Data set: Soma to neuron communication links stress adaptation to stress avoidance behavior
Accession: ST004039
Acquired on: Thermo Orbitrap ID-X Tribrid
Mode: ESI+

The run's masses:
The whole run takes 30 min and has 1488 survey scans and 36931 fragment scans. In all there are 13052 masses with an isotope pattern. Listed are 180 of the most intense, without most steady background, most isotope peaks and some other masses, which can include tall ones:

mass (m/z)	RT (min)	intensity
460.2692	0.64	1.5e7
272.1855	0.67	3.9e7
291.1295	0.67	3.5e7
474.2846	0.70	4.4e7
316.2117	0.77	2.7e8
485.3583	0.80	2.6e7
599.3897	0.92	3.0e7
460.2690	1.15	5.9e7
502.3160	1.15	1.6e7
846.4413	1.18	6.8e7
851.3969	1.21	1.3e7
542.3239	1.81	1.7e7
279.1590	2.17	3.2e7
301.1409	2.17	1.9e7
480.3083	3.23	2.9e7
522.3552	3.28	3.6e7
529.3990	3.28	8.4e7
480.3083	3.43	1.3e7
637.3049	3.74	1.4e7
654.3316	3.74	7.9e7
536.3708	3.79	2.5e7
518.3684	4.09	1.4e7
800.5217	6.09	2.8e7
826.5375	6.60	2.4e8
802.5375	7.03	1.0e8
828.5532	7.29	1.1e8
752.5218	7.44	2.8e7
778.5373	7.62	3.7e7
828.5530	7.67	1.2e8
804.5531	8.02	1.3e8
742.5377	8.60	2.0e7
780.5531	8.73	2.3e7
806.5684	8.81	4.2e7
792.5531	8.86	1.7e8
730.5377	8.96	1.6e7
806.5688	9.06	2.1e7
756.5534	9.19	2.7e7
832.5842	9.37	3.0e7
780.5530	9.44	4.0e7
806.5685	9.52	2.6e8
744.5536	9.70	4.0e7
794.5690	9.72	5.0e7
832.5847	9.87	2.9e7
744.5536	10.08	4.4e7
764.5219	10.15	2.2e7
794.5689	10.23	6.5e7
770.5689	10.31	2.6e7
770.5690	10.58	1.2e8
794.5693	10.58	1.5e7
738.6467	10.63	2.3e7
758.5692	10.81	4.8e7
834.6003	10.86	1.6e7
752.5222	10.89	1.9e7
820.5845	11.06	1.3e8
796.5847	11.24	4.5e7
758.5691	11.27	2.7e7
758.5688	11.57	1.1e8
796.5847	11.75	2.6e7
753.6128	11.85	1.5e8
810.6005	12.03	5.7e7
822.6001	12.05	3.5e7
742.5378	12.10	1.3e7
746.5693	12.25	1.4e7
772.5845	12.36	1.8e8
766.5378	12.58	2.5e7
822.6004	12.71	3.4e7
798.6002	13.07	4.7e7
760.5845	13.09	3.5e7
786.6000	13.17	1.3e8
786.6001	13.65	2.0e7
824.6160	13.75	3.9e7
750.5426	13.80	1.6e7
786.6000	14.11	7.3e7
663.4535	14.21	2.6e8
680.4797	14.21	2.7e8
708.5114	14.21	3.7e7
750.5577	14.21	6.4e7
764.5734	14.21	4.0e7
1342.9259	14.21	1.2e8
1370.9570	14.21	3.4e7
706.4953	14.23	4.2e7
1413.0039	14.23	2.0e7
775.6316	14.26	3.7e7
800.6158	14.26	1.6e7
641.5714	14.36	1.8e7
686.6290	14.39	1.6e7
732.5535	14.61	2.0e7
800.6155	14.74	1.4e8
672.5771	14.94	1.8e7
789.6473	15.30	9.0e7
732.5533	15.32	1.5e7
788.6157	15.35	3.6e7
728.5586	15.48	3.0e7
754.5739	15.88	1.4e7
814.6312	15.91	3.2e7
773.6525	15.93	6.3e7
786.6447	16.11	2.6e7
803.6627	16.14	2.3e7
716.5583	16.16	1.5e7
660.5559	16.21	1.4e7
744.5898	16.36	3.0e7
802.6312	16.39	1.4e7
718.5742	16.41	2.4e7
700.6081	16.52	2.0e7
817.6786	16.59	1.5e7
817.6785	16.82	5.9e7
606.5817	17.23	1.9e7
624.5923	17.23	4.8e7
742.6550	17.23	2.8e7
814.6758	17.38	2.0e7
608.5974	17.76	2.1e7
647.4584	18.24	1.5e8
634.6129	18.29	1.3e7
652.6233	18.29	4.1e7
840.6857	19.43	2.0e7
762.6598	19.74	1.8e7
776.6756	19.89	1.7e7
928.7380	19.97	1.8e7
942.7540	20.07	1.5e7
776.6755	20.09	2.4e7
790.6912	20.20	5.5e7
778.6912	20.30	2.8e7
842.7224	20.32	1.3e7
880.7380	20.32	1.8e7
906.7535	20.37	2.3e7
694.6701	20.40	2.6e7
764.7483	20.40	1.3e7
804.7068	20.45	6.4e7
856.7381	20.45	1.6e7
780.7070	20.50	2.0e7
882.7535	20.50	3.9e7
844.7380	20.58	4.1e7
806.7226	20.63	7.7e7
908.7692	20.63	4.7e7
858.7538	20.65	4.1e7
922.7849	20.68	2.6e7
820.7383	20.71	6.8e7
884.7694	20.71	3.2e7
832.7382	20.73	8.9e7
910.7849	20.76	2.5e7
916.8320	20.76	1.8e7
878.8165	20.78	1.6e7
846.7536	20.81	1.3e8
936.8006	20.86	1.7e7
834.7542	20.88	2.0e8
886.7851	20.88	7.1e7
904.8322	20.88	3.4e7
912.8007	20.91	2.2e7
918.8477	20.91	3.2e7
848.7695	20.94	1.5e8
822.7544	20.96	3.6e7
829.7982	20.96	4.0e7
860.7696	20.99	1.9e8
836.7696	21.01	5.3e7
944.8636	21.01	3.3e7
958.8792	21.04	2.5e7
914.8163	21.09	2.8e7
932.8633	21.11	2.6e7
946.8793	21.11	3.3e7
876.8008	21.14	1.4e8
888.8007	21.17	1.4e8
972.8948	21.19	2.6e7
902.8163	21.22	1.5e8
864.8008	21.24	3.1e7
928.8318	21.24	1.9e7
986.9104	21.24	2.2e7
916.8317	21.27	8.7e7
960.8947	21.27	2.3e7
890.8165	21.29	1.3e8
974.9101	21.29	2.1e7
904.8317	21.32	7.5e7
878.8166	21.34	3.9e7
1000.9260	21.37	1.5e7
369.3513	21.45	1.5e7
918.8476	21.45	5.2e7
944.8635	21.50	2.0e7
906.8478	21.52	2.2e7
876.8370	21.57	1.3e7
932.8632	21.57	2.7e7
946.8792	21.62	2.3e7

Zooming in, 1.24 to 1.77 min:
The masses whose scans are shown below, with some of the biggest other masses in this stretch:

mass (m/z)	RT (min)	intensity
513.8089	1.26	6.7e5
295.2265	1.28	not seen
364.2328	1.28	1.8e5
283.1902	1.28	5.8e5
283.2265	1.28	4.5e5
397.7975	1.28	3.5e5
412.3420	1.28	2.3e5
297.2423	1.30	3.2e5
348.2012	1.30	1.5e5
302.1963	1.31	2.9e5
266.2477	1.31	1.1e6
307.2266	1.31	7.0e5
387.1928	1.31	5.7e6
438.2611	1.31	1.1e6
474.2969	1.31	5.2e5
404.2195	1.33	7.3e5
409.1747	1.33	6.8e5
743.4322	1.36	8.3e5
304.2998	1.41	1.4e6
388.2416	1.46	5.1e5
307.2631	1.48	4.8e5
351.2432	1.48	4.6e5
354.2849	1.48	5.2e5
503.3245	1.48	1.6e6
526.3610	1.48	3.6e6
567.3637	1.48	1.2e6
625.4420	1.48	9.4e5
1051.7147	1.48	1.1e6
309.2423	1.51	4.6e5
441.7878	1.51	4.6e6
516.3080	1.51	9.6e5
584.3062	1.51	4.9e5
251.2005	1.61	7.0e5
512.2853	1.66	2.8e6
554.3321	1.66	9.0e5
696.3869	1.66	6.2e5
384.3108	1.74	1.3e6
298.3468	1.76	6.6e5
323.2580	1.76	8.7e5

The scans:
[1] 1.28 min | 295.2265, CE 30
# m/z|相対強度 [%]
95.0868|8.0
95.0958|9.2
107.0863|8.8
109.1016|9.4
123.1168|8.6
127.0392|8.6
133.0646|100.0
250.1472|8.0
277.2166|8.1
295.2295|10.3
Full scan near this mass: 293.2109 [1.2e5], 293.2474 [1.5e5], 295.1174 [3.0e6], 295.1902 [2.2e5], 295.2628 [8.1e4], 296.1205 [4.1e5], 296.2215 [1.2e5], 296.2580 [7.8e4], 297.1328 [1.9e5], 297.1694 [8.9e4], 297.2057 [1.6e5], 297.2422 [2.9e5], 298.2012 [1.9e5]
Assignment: Composition C18H31O3+; not identified further.
Peak formulas, by exact mass: 109.1016 = C8H13+; 123.1168 = C9H15+; 127.0392 = C6H7O3+; 133.0646 = C9H9O+; 277.2166 = C18H29O2+ (loss of H2O); 295.2295 = C18H31O3+ (precursor)

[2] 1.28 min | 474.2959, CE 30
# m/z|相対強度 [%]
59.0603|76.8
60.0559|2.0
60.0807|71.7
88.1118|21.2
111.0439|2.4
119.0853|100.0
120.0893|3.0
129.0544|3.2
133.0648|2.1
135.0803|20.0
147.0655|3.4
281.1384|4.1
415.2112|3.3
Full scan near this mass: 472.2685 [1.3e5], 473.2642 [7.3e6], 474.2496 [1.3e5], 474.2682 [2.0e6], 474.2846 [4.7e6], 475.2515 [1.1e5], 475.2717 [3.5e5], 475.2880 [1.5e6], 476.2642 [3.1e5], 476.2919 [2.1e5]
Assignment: Formula candidates: C26H40N3O5+ 0.52. The first would be C26H39N3O5 as [M+H]+. Under C26H40N3O5+: assigned product ions: 281.1384 C15H21O5+, 135.0803 C9H11O+, 119.0853 C9H11+, 88.1118 C5H14N+, 60.0807 C3H10N+, 59.0603 C2H7N2+. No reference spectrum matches. The spectrum may be mixed.

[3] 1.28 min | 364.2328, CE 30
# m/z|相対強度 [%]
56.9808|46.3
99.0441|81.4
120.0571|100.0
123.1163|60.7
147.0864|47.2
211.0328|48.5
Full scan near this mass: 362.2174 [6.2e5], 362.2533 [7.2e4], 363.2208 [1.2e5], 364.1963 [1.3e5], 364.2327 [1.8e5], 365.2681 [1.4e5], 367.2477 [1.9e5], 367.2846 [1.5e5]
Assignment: Tentative composition C17H34NO7+. This ion alone may not settle the call.
Peak formulas, by exact mass: 99.0441 = C5H7O2+; 120.0571 = C8H8O+•; 123.1163 = C9H15+

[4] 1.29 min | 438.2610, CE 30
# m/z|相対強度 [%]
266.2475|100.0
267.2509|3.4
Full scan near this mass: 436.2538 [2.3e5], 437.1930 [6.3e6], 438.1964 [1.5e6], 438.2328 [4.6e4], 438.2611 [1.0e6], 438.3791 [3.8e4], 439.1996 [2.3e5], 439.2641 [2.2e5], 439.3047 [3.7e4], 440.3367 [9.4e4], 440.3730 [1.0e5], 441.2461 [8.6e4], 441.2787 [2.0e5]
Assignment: Tentative composition C22H41KNO5+. This ion alone may not settle the call. The spectrum may be mixed.
Peak formulas, by exact mass: 266.2475 = C17H32NO+

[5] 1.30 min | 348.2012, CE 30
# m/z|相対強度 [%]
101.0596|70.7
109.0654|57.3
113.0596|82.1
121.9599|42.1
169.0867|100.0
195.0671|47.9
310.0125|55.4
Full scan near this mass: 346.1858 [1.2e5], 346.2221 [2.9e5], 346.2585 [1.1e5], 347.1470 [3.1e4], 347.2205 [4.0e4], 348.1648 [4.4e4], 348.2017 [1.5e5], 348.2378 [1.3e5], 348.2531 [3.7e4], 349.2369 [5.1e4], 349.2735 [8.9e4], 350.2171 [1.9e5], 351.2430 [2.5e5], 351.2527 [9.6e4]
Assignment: Tentative composition C16H30NO7+. This scan alone may not settle the call. The spectrum may be mixed.

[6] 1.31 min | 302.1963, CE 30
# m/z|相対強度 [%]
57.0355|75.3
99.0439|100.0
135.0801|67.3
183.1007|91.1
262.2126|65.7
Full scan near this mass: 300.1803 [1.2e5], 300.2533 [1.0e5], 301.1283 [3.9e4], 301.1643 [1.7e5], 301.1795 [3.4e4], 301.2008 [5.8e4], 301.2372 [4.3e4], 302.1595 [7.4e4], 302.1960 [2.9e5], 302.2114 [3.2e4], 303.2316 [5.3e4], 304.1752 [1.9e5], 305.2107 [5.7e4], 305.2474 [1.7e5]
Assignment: Tentative composition C15H28NO5+.
Peak formulas, by exact mass: 99.0439 = C5H7O2+; 135.0801 = C9H11O+; 183.1007 = C10H15O3+

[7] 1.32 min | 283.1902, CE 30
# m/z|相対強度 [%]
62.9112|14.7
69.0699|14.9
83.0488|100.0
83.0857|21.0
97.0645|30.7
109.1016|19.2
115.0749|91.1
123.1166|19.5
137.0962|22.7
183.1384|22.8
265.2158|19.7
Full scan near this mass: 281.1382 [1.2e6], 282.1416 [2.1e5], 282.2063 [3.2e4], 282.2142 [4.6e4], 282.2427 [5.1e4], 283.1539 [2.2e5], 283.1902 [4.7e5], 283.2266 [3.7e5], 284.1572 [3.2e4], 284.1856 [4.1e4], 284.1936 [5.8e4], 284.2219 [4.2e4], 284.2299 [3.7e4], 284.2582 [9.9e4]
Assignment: Tentative composition C16H27O4+. The spectrum may be mixed.
Peak formulas, by exact mass: 69.0699 = C5H9+; 83.0488 = C5H7O+; 83.0857 = C6H11+; 97.0645 = C6H9O+; 109.1016 = C8H13+; 115.0749 = C6H11O2+; 123.1166 = C9H15+; 137.0962 = C9H13O+; 183.1384 = C11H19O2+

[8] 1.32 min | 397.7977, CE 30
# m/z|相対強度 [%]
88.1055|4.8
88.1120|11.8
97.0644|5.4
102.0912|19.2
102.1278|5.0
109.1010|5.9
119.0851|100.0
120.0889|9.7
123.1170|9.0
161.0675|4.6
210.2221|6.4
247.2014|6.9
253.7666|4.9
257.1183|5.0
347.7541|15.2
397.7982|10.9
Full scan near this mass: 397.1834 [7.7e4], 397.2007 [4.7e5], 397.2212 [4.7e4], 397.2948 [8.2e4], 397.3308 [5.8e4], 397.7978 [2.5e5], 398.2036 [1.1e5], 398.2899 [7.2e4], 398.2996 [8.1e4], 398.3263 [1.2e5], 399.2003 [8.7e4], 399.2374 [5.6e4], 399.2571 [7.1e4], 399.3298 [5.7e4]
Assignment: By mass alone: 123.1170 C9H15+, 119.0851 C9H11+, 109.1010 C8H13+, 102.1278 C6H16N+, 102.0912 C5H12NO+, 97.0644 C6H9O+, 88.1120 C5H14N+. No formula scored well. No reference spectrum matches. The spectrum may be mixed.

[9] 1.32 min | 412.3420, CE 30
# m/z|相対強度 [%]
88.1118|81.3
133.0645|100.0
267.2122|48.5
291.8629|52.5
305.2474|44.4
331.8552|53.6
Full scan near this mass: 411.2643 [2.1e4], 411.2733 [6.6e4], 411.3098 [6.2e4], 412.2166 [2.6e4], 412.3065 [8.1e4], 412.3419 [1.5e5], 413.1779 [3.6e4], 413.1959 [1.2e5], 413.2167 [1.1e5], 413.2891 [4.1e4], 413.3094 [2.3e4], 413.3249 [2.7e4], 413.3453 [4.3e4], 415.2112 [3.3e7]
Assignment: Tentative composition C24H46NO4+. This scan alone may not settle the call. Much of the strong signal is not assigned to this ion.

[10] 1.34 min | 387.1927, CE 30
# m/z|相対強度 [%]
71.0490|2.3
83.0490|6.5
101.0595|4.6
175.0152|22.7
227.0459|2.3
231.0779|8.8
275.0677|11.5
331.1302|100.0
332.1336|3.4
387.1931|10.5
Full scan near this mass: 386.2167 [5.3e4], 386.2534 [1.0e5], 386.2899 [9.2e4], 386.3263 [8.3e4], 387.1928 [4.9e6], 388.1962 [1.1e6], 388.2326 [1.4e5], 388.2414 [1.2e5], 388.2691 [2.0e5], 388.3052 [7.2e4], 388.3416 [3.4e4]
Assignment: Tentative composition C21H27N2O5+. This scan alone may not settle the call.

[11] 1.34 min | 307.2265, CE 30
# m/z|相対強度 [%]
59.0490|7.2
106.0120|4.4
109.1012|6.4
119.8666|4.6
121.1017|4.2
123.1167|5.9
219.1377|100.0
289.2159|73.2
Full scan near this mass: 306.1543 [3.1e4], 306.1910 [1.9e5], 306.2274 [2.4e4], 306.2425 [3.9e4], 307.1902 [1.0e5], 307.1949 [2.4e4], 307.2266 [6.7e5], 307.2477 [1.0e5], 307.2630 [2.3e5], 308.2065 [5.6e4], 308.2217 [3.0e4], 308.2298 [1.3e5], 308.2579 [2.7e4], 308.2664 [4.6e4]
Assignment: C19H31O3+; most likely C19H30O3 as [M+H]+. No structure assigned.
Peak formulas, by exact mass: 59.0490 = C3H7O+; 109.1012 = C8H13+; 121.1017 = C9H13+; 123.1167 = C9H15+; 219.1377 = C14H19O2+ (loss of C5H12O); 289.2159 = C19H29O2+ (loss of H2O)

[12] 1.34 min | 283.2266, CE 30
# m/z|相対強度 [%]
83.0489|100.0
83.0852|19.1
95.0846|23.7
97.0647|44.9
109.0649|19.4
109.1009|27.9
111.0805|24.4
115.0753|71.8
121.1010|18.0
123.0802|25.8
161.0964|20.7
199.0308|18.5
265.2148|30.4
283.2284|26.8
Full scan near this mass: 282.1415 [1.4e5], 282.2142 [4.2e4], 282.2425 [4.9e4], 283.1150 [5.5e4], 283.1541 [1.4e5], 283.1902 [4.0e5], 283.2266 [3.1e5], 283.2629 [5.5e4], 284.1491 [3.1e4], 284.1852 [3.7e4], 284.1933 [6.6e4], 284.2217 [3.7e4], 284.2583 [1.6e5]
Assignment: Tentative composition C17H31O3+. The spectrum may be mixed.
Peak formulas, by exact mass: 83.0489 = C5H7O+; 83.0852 = C6H11+; 95.0846 = C7H11+; 97.0647 = C6H9O+; 109.0649 = C7H9O+; 109.1009 = C8H13+; 111.0805 = C7H11O+; 115.0753 = C6H11O2+; 121.1010 = C9H13+; 123.0802 = C8H11O+; 265.2148 = C17H29O2+ (loss of H2O); 283.2284 = C17H31O3+ (precursor)

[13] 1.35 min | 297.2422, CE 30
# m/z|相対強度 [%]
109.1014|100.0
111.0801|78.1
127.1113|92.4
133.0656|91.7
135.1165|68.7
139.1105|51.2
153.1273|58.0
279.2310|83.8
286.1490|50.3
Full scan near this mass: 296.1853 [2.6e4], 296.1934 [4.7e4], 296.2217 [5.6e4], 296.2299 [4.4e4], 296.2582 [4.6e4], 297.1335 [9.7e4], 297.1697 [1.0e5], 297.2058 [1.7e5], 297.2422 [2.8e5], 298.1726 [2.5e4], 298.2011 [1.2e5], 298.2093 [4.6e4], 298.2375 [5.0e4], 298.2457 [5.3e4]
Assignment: Composition C18H33O3+; not identified further.
Peak formulas, by exact mass: 109.1014 = C8H13+; 111.0801 = C7H11O+; 127.1113 = C8H15O+; 135.1165 = C10H15+; 139.1105 = C9H15O+; 153.1273 = C10H17O+; 279.2310 = C18H31O2+ (loss of H2O)

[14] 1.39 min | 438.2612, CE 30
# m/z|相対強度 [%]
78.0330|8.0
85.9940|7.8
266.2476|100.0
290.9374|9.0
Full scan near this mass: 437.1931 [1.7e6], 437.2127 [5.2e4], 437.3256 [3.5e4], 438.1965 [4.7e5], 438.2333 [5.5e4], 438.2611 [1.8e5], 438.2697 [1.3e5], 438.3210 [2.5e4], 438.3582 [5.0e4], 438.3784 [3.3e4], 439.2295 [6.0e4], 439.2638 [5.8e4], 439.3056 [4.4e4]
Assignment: Composition C22H41KNO5+; not identified further. This ion alone may not settle the call.
Peak formulas, by exact mass: 78.0330 = C5H4N+; 266.2476 = C17H32NO+

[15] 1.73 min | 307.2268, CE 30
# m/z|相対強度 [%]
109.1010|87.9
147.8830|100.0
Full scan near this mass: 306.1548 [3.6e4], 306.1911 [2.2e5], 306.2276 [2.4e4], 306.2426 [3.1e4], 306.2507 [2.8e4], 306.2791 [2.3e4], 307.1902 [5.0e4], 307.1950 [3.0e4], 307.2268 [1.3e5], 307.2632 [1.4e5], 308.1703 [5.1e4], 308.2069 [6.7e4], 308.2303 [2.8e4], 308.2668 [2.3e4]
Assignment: Composition C19H31O3+; not identified further. This scan alone may not settle the call. The spectrum may be mixed.

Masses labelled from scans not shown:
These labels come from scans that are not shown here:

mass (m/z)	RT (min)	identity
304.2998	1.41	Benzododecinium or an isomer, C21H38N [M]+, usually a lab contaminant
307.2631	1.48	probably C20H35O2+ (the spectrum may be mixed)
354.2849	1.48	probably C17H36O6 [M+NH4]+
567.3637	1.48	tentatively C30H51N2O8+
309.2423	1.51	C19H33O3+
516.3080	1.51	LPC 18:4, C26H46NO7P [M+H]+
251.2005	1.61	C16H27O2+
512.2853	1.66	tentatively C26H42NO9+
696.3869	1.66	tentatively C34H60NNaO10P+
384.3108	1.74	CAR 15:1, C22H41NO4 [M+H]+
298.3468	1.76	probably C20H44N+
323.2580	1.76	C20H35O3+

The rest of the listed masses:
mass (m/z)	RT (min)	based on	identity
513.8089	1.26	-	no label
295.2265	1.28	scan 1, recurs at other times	C18H31O3+ (not in the survey scan, so doubtful) (perhaps background, or a peak's tail)
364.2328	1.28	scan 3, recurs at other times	tentatively C17H34NO7+ (perhaps background, or a peak's tail)
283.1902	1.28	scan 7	tentatively C16H27O4+ (the spectrum may be mixed)
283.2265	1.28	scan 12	tentatively C17H31O3+ (the spectrum may be mixed)
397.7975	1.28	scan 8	no label
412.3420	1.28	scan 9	tentatively C24H46NO4+ (the spectrum may be mixed)
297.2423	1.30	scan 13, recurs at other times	C18H33O3+ (perhaps background, or a peak's tail)
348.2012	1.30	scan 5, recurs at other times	tentatively C16H30NO7+ (the spectrum may be mixed) (perhaps background, or a peak's tail)
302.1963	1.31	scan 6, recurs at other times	tentatively C15H28NO5+ (perhaps background, or a peak's tail)
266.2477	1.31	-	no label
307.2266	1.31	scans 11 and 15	probably C19H30O3 [M+H]+
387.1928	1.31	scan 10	tentatively C21H27N2O5+, which with 409.1747 and 404.2195 fits [M+H]+ of C21H26N2O5
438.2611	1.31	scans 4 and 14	tentatively C22H41KNO5+ (the spectrum may be mixed)
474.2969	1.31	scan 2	no label
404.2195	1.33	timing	probably [M+NH4]+ of the molecule that gives 387.1928 (tentatively C21H26N2O5)
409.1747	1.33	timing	probably [M+Na]+ of the molecule that gives 387.1928 (tentatively C21H26N2O5)
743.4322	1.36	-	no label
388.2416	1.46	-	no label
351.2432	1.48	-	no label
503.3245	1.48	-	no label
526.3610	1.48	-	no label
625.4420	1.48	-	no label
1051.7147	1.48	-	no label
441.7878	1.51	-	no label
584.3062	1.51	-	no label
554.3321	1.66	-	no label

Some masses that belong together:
- At 1.31 min, 3 masses probably come from one molecule, C21H26N2O5: 387.1928 [M+H]+, 409.1747 [M+Na]+ and 404.2195 [M+NH4]+.